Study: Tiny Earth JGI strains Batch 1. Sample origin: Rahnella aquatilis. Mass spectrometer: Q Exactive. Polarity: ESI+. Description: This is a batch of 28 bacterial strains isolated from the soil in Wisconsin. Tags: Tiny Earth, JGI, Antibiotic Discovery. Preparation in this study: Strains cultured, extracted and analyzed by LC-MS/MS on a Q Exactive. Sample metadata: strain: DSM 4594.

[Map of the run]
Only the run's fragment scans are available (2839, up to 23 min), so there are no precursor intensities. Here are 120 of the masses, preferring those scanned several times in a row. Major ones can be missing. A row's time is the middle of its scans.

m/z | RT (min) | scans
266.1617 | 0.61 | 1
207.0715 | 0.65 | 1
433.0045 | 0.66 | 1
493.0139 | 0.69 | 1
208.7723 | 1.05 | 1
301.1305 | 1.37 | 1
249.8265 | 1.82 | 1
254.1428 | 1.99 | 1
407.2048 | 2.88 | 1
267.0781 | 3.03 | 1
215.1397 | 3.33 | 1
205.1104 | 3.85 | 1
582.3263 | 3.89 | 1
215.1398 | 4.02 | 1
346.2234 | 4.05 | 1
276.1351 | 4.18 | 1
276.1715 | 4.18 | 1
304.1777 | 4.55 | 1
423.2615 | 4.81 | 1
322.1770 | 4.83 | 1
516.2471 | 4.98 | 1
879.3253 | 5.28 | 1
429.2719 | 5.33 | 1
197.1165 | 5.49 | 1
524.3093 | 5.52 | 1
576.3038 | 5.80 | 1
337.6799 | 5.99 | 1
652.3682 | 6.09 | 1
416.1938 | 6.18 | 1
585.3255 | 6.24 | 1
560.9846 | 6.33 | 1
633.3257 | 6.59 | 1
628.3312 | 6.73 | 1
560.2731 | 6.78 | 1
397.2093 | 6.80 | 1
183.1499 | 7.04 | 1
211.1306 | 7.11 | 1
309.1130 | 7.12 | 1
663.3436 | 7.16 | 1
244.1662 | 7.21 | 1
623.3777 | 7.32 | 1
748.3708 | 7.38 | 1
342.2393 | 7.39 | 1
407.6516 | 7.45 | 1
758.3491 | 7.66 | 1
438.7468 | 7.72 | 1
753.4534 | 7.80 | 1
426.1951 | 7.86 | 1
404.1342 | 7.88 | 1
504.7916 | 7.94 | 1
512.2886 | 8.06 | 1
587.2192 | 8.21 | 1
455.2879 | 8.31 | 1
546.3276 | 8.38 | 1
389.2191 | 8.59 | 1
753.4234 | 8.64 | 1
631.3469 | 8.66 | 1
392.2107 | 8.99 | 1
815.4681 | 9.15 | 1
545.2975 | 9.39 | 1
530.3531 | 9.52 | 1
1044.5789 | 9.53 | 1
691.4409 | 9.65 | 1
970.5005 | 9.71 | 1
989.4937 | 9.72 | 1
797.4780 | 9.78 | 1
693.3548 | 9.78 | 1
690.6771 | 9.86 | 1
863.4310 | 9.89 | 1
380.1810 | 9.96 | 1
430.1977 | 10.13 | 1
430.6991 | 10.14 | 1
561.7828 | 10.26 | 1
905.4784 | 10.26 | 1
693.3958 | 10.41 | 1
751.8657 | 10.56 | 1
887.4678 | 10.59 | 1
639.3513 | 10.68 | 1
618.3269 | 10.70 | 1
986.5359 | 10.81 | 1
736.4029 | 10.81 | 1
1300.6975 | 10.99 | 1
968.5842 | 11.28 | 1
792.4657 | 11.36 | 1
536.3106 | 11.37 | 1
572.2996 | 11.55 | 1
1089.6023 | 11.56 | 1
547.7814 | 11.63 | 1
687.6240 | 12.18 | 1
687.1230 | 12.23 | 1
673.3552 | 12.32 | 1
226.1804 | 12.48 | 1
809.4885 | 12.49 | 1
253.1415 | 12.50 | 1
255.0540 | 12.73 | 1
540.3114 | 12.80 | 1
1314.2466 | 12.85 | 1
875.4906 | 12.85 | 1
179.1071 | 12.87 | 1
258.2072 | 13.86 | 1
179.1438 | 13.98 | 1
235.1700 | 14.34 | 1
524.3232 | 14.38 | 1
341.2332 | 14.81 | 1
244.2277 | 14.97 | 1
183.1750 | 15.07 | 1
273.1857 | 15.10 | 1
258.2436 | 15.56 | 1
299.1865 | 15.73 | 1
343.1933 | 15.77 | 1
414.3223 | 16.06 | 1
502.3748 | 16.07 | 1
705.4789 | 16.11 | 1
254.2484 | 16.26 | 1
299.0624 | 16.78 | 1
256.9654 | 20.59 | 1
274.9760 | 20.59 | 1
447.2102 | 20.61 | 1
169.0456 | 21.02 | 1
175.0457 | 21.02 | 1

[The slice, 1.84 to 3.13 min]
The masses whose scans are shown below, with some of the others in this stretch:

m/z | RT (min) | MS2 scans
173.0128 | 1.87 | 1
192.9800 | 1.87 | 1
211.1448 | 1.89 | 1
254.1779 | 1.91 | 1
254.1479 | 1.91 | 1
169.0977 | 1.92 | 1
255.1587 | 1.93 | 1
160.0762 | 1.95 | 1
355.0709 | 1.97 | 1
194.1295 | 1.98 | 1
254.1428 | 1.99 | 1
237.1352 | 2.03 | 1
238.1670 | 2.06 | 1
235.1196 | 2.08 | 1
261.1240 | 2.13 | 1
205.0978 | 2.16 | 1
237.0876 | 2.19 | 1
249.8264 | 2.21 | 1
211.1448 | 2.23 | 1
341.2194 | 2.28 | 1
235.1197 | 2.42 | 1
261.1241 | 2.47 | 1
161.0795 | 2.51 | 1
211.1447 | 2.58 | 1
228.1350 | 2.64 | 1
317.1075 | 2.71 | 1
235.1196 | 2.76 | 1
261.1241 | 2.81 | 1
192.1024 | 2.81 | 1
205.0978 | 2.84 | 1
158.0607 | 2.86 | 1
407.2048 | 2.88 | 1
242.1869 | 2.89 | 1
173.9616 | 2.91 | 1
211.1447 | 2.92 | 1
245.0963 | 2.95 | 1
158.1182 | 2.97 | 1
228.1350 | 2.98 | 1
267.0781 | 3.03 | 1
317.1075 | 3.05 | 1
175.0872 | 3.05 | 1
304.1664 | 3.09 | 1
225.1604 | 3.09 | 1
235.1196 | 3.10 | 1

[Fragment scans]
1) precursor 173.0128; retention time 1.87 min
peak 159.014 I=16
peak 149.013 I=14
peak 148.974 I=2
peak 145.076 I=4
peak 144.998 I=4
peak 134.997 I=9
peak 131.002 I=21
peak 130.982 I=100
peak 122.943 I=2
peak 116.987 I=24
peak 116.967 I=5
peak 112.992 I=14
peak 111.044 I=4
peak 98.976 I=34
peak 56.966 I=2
Losses from the precursor: C2H2O to 131.002, C2H4O2 to 112.992. Formula: undetermined. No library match.

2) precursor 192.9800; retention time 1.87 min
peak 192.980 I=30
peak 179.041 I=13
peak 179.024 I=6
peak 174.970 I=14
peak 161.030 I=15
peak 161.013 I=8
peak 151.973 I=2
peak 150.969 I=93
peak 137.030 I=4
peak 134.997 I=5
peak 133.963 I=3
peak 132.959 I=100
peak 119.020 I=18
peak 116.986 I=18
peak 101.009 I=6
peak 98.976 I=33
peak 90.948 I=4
Likely iron adduct ion: FeC4H9O5+.

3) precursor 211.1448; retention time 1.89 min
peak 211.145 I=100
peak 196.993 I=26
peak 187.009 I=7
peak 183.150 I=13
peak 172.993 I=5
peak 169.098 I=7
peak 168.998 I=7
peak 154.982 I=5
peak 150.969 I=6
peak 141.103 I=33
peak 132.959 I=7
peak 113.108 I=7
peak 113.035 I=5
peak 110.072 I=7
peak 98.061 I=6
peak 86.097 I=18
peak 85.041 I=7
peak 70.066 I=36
Ion C11H19N2O2+, likely [M+H]+ of C11H18N2O2; structure open.
Ranked candidates for C11H18N2O2 [M+H]+: Cyclo(proline-leucine), CC(C)CC1NC(=O)C2CCCN2C1=O (26%); something else (74%)
Peak assignments: m/z 70.066 C4H8N+; m/z 85.041 C3H5N2O+; m/z 86.097 C5H12N+; m/z 98.061 C5H8NO+; m/z 113.035 C4H5N2O2+; m/z 113.108 C6H13N2+; m/z 141.103 C7H13N2O+; m/z 169.098 C8H13N2O2+; m/z 183.150 C10H19N2O+; m/z 211.145 precursor

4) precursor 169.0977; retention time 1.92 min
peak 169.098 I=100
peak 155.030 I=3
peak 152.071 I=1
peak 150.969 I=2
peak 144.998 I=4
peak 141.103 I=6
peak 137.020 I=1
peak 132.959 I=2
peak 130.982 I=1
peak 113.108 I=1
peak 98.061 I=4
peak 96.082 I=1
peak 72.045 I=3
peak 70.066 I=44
Ion formula C8H13N2O2+; adduct and structure open. Class: Carboxylic acids and derivatives. May be an in-source fragment.
Peak assignments: m/z 70.066 C4H8N+; m/z 72.045 C3H6NO+; m/z 98.061 C5H8NO+; m/z 141.103 C7H13N2O+; m/z 169.098 precursor

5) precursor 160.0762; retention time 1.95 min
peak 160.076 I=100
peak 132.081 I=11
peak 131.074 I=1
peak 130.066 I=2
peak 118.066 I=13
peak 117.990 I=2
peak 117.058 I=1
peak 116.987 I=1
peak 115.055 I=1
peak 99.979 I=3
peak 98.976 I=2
Tentatively Indole-3-acetaldehyde, O=CCc1c[nH]c2ccccc12 (C10H9NO, [M+H]+). Class: Indoles and derivatives.
Ranked candidates for C10H9NO [M+H]+: Indole-3-acetaldehyde, O=CCc1c[nH]c2ccccc12 (59%); something else (41%)
Peak assignments: m/z 115.055 C9H7+; m/z 118.066 C8H8N+; m/z 130.066 C9H8N+; m/z 132.081 C9H10N+; m/z 160.076 precursor

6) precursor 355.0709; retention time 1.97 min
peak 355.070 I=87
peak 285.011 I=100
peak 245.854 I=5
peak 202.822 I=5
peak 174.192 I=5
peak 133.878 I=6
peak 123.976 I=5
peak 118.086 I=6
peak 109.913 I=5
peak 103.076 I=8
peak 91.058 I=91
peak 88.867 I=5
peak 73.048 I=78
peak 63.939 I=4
Likely siloxane background ion.

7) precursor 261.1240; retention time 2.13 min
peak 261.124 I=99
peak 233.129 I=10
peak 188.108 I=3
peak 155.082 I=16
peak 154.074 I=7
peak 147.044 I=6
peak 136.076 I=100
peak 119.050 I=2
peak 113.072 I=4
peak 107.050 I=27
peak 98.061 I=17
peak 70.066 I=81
cyclo(tyrosyl-prolyl), C14H16N2O3, [M+H]+, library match (level 2). SMILES O=C1C(Cc2ccc(O)cc2)N=C(O)C2CCCN12 Isomers are not excluded.
Peak assignments: m/z 70.066 C4H8N+ pyrrolinium (proline/pyrrolidine immonium); m/z 98.061 C5H8NO+; m/z 107.050 C7H7O+ hydroxybenzyl; m/z 113.072 C5H9N2O+; m/z 119.050 C8H7O+; m/z 136.076 C8H10NO+ tyrosine immonium; m/z 147.044 C9H7O2+; m/z 155.082 C7H11N2O2+; m/z 188.108 C12H14NO+; m/z 233.129 C13H17N2O2+; m/z 261.124 precursor

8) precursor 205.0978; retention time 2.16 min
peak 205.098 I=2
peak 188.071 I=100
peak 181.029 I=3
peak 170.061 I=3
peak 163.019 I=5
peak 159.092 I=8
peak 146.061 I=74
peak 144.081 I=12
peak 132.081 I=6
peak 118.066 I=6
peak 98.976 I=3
Putatively Tryptophan (C11H12N2O2, [M+H]+): NC(Cc1c[nH]c2ccccc12)C(=O)O Ambiguous: O=C(O)CNCc1c[nH]c2ccccc12 fits too.
Peak assignments: m/z 118.066 C8H8N+; m/z 132.081 C9H10N+; m/z 144.081 C10H10N+; m/z 146.061 C9H8NO+; m/z 159.092 C10H11N2+; m/z 170.061 C11H8NO+; m/z 188.071 C11H10NO2+; m/z 205.098 precursor

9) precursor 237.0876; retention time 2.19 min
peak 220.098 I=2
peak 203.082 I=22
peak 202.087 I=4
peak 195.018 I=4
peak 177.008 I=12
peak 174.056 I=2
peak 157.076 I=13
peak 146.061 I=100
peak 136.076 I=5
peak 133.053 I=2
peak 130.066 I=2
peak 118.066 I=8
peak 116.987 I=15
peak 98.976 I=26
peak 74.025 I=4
Ion C11H13N2O4+, likely [M+H]+ of C11H12N2O4; structure open.
Ranked candidates for C11H12N2O4 [M+H]+: O=C(O)C1CC2(OO)c3ccccc3NC2N1 (21%); NC(CC12OOC1Nc1ccccc12)C(=O)O (11%); Formylkynurenine, NC(CC(=O)c1ccccc1NC=O)C(=O)O (8%); O=C(O)C1CC2c3ccccc3N(O)C2(O)N1 (7%); 2-amino-3-[(3S)-3-hydroperoxyindol-3-yl]propanoic acid, NC(CC1(OO)C=Nc2ccccc21)C(=O)O (6%); something else (47%)
Peak assignments: m/z 118.066 C8H8N+; m/z 136.076 C8H10NO+; m/z 146.061 C9H8NO+; m/z 157.076 C10H9N2+

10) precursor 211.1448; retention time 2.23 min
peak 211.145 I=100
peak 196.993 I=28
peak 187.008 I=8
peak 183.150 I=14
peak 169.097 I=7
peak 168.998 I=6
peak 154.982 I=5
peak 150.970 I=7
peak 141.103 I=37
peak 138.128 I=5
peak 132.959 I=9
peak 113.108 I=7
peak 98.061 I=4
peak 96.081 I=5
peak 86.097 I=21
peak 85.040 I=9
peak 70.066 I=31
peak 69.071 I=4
Ion C11H19N2O2+, likely [M+H]+ of C11H18N2O2; structure open.
Ranked candidates for C11H18N2O2 [M+H]+: Cyclo(proline-leucine), CC(C)CC1NC(=O)C2CCCN2C1=O (26%); something else (74%)
Peak assignments: m/z 69.071 C5H9+; m/z 70.066 C4H8N+; m/z 85.040 C3H5N2O+; m/z 86.097 C5H12N+; m/z 96.081 C6H10N+; m/z 98.061 C5H8NO+; m/z 113.108 C6H13N2+; m/z 138.128 C9H16N+; m/z 141.103 C7H13N2O+; m/z 169.097 C8H13N2O2+; m/z 183.150 C10H19N2O+; m/z 211.145 precursor

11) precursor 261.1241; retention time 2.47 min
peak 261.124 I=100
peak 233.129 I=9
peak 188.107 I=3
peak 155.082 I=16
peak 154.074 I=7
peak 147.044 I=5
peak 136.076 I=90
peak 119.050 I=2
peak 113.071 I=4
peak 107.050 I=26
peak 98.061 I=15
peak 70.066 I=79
Neutral formula C14H16N2O3 ([M+H]+); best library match cyclo(tyrosyl-prolyl), SMILES O=C1C(Cc2ccc(O)cc2)N=C(O)C2CCCN12. Belongs to Carboxylic acids and derivatives.
Peak assignments: m/z 70.066 C4H8N+ pyrrolinium (proline/pyrrolidine immonium); m/z 98.061 C5H8NO+; m/z 107.050 C7H7O+ hydroxybenzyl; m/z 113.071 C5H9N2O+; m/z 119.050 C8H7O+; m/z 136.076 C8H10NO+ tyrosine immonium; m/z 147.044 C9H7O2+; m/z 155.082 C7H11N2O2+; m/z 188.107 C12H14NO+; m/z 233.129 C13H17N2O2+; m/z 261.124 precursor

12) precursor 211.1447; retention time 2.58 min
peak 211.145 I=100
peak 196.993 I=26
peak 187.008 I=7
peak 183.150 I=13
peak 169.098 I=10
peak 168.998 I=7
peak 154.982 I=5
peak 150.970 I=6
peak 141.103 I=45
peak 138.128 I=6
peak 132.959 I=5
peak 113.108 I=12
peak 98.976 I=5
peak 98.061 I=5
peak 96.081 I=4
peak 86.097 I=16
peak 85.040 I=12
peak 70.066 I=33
Ion C11H19N2O2+, likely [M+H]+ of C11H18N2O2; structure open.
Ranked candidates for C11H18N2O2 [M+H]+: Cyclo(proline-leucine), CC(C)CC1NC(=O)C2CCCN2C1=O (26%); something else (74%)
Peak assignments: m/z 70.066 C4H8N+; m/z 85.040 C3H5N2O+; m/z 86.097 C5H12N+; m/z 96.081 C6H10N+; m/z 98.061 C5H8NO+; m/z 113.108 C6H13N2+; m/z 138.128 C9H16N+; m/z 141.103 C7H13N2O+; m/z 169.098 C8H13N2O2+; m/z 183.150 C10H19N2O+; m/z 211.145 precursor

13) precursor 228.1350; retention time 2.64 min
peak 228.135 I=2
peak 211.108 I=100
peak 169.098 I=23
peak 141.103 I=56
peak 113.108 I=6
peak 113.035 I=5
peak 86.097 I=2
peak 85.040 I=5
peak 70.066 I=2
Ion C10H18N3O3+, likely [M+H]+ of C10H17N3O3; structure open. Class: Carboxylic acids and derivatives.
Ranked candidates for C10H17N3O3 [M+H]+: Cordycedipeptide A, CCC(C)C1NC(=O)C(CC(N)=O)NC1=O (39%); CC(C)CC1NC(=O)C(CC(N)=O)NC1=O (20%); something else (41%)
Peak assignments: m/z 85.040 C3H5N2O+; m/z 113.035 C4H5N2O2+; m/z 113.108 C6H13N2+; m/z 141.103 C7H13N2O+; m/z 169.098 C8H13N2O2+; m/z 211.108 C10H15N2O3+; m/z 228.135 precursor

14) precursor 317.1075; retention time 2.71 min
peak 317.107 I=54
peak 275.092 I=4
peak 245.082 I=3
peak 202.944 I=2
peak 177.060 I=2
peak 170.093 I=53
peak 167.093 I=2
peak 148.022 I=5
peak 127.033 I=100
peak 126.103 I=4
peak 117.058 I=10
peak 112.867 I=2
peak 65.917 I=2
Formula candidates: C15H17N4O2S+ 0.88. Top candidate: [M+H]+ of C15H16N4O2S. Assuming C15H17N4O2S+: fragment formulas: 170.093 C7H12N3O2+, 148.022 C8H6NS+, 127.033 C5H7N2S+. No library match.

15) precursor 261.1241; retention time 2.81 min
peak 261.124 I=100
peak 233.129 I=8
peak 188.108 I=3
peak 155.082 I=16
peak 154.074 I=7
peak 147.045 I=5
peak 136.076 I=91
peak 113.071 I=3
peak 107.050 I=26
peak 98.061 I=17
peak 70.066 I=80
Putatively cyclo(tyrosyl-prolyl) (C14H16N2O3, [M+H]+): Oc1ccc(CC2N=C(O)C3CCCN3C2=O)cc1. Belongs to Organic acids and derivatives > Carboxylic acids and derivatives.
Peak assignments: m/z 70.066 C4H8N+ pyrrolinium (proline/pyrrolidine immonium); m/z 98.061 C5H8NO+; m/z 107.050 C7H7O+ hydroxybenzyl; m/z 113.071 C5H9N2O+; m/z 136.076 C8H10NO+ tyrosine immonium; m/z 147.045 C9H7O2+; m/z 155.082 C7H11N2O2+; m/z 188.108 C12H14NO+; m/z 233.129 C13H17N2O2+; m/z 261.124 precursor

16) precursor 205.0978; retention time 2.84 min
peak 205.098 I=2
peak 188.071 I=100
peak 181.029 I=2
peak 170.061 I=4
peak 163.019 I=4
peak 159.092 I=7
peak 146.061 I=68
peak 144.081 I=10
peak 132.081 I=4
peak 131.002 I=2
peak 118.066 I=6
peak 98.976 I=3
Tryptophan, C11H12N2O2, [M+H]+, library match (level 2). SMILES NC(Cc1c[nH]c2ccccc12)C(=O)O The isomer O=C(O)CNCc1c[nH]c2ccccc12 fits about as well. (Organoheterocyclic compounds / Indoles and derivatives).
Peak assignments: m/z 118.066 C8H8N+; m/z 132.081 C9H10N+; m/z 144.081 C10H10N+; m/z 146.061 C9H8NO+; m/z 159.092 C10H11N2+; m/z 170.061 C11H8NO+; m/z 188.071 C11H10NO2+; m/z 205.098 precursor

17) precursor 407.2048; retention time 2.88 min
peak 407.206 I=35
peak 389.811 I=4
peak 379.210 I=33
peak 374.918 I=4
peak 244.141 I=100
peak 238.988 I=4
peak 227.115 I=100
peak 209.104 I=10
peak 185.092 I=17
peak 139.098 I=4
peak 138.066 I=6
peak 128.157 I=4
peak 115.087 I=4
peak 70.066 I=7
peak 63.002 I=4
Losses from the precursor: CO to 379.210. Formula: undetermined. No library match.

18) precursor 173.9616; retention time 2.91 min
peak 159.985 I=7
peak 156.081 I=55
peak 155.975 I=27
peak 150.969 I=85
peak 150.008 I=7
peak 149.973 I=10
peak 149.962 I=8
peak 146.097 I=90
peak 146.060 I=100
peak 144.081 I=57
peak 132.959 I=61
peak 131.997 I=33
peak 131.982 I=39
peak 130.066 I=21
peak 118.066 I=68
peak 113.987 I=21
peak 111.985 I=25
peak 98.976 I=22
Likely inorganic or metal-containing ion.

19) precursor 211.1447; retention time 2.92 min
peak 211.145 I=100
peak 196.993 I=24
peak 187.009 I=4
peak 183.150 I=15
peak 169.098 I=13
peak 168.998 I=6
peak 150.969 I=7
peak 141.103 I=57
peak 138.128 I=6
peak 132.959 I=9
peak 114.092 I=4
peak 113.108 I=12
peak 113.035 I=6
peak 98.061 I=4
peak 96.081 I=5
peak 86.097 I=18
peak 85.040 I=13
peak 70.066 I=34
Ion C11H19N2O2+, likely [M+H]+ of C11H18N2O2; structure open.
Ranked candidates for C11H18N2O2 [M+H]+: Cyclo(proline-leucine), CC(C)CC1NC(=O)C2CCCN2C1=O (26%); something else (74%)
Peak assignments: m/z 70.066 C4H8N+; m/z 85.040 C3H5N2O+; m/z 86.097 C5H12N+; m/z 96.081 C6H10N+; m/z 98.061 C5H8NO+; m/z 113.035 C4H5N2O2+; m/z 113.108 C6H13N2+; m/z 114.092 C6H12NO+; m/z 138.128 C9H16N+; m/z 141.103 C7H13N2O+; m/z 169.098 C8H13N2O2+; m/z 183.150 C10H19N2O+; m/z 211.145 precursor

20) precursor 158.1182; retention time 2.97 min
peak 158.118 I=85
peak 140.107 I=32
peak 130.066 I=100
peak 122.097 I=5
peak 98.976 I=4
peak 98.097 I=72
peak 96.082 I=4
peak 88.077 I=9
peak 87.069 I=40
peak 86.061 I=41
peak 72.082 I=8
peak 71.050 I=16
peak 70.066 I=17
Ion C8H16NO2+, likely [M+H]+ of C8H15NO2; structure open.
Peak assignments: m/z 70.066 C4H8N+; m/z 71.050 C4H7O+; m/z 72.082 C4H10N+; m/z 86.061 C4H8NO+; m/z 88.077 C4H10NO+; m/z 98.097 C6H12N+; m/z 122.097 C8H12N+; m/z 140.107 C8H14NO+; m/z 158.118 precursor

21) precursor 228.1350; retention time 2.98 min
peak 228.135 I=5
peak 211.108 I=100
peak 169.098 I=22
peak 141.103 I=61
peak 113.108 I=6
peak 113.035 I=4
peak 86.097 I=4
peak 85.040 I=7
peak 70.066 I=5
Ion C10H18N3O3+, likely [M+H]+ of C10H17N3O3; structure open. Class: Carboxylic acids and derivatives.
Ranked candidates for C10H17N3O3 [M+H]+: Cordycedipeptide A, CCC(C)C1NC(=O)C(CC(N)=O)NC1=O (39%); CC(C)CC1NC(=O)C(CC(N)=O)NC1=O (20%); something else (41%)
Peak assignments: m/z 70.066 C4H8N+; m/z 85.040 C3H5N2O+; m/z 86.097 C5H12N+; m/z 113.035 C4H5N2O2+; m/z 113.108 C6H13N2+; m/z 141.103 C7H13N2O+; m/z 169.098 C8H13N2O2+; m/z 211.108 C10H15N2O3+; m/z 228.135 precursor

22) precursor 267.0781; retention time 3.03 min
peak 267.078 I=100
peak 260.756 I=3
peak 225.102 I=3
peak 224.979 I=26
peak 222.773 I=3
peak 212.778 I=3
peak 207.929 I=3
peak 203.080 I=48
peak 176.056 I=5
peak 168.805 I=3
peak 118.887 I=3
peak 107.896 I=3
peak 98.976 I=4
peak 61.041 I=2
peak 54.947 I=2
Ion C10H16N2NaO3S+, likely [M+Na]+ of C10H16N2O3S; structure open. Class: Carboxylic acids and derivatives. Another ion of the same compound would help confirm this.
Peak assignments: m/z 176.056 C7H9N2NaO2+•; m/z 203.080 C9H12N2NaO2+; m/z 267.078 precursor

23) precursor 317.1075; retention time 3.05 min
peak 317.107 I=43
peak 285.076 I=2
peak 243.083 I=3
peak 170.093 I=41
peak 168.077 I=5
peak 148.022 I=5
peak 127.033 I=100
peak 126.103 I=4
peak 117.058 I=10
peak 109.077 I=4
Formula candidates: C15H17N4O2S+ 0.88. Top candidate: [M+H]+ of C15H16N4O2S. Assuming C15H17N4O2S+: fragments: 170.093 C7H12N3O2+, 168.077 C7H10N3O2+, 148.022 C8H6NS+, 127.033 C5H7N2S+. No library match.

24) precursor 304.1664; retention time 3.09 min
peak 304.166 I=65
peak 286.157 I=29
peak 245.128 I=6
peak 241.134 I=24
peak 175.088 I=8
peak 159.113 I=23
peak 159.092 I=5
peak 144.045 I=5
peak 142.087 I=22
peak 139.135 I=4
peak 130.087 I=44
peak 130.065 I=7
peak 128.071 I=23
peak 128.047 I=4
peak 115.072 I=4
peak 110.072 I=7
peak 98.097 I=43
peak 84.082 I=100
Ion C16H22N3O3+, likely [M+H]+ of C16H21N3O3; structure open.
Ranked candidates for C16H21N3O3 [M+H]+: NC(CCCCNCC(=O)c1c[nH]c2ccccc12)C(=O)O (in silico) (16%); something else (84%)
Peak assignments: m/z 84.082 C5H10N+; m/z 98.097 C6H12N+; m/z 110.072 C5H8N3+; m/z 128.071 C6H10NO2+; m/z 130.065 C9H8N+; m/z 130.087 C6H12NO2+; m/z 142.087 C7H12NO2+; m/z 144.045 C9H6NO+; m/z 159.092 C10H11N2+; m/z 159.113 C7H15N2O2+; m/z 175.088 C10H11N2O+; m/z 241.134 C15H17N2O+; m/z 245.128 C14H17N2O2+; m/z 286.157 C16H20N3O2+; m/z 304.166 precursor

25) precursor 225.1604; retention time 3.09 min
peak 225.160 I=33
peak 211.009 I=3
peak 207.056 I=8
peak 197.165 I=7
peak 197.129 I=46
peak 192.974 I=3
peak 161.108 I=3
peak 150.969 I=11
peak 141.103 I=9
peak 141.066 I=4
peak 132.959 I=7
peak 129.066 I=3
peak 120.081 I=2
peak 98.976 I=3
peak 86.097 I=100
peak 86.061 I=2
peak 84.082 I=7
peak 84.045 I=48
Ion formula C12H21N2O2+; adduct and structure open.
Peak assignments: m/z 84.045 C4H6NO+; m/z 84.082 C5H10N+; m/z 86.097 C5H12N+; m/z 141.103 C7H13N2O+; m/z 197.129 C10H17N2O2+; m/z 197.165 C11H21N2O+; m/z 225.160 precursor

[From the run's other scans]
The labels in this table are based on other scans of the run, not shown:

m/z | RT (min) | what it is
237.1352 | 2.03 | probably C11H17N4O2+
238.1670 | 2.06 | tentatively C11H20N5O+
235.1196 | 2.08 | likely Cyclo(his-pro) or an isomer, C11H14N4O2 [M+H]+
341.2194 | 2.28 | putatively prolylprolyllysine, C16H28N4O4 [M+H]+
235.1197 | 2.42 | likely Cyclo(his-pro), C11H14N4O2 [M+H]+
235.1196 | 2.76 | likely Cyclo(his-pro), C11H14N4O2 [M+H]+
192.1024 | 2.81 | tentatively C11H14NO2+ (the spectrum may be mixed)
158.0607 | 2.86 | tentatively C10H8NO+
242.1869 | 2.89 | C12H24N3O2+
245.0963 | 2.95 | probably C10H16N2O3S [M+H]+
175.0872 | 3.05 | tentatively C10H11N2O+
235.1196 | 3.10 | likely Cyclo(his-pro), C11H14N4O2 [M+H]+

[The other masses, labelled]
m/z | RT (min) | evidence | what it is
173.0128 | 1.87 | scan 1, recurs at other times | unassigned (perhaps background, or a peak's tail)
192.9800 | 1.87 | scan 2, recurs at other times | probably an iron adduct ion (perhaps background, or a peak's tail)
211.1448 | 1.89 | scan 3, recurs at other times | probably C11H18N2O2 [M+H]+ (perhaps background, or a peak's tail)
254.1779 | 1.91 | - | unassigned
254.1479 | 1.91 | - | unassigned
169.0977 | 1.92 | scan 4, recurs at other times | C8H13N2O2+ (perhaps background, or a peak's tail)
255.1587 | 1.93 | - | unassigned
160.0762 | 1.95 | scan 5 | tentatively Indole-3-acetaldehyde, C10H9NO [M+H]+
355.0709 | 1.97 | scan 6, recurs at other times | probably a siloxane background ion (perhaps background, or a peak's tail)
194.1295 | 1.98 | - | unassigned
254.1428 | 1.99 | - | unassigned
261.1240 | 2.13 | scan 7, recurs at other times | putatively cyclo(tyrosyl-prolyl), C14H16N2O3 [M+H]+ (perhaps background, or a peak's tail)
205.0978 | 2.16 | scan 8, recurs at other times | putatively Tryptophan or an isomer, C11H12N2O2 [M+H]+ (perhaps background, or a peak's tail)
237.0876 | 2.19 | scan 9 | probably C11H12N2O4 [M+H]+
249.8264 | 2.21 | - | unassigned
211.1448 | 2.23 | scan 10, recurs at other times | probably C11H18N2O2 [M+H]+ (perhaps background, or a peak's tail)
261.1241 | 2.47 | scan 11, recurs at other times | putatively cyclo(tyrosyl-prolyl), C14H16N2O3 [M+H]+ (perhaps background, or a peak's tail)
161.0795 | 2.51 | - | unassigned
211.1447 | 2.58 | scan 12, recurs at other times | probably C11H18N2O2 [M+H]+ (perhaps background, or a peak's tail)
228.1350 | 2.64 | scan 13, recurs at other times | probably C10H17N3O3 [M+H]+ (perhaps background, or a peak's tail)
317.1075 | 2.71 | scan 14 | unassigned
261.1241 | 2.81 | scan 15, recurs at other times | putatively cyclo(tyrosyl-prolyl), C14H16N2O3 [M+H]+ (perhaps background, or a peak's tail)
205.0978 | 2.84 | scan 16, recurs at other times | putatively Tryptophan or an isomer, C11H12N2O2 [M+H]+ (perhaps background, or a peak's tail)
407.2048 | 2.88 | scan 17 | unassigned
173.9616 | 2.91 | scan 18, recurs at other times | probably an inorganic or metal-containing ion (perhaps background, or a peak's tail)
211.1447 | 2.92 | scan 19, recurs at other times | probably C11H18N2O2 [M+H]+ (perhaps background, or a peak's tail)
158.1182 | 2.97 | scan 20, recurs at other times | probably C8H15NO2 [M+H]+ (perhaps background, or a peak's tail)
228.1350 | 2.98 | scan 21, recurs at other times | probably C10H17N3O3 [M+H]+ (perhaps background, or a peak's tail)
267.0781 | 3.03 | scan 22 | probably C10H16N2O3S [M+Na]+
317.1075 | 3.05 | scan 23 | unassigned
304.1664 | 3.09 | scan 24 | probably C16H21N3O3 [M+H]+
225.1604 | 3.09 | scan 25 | C12H21N2O2+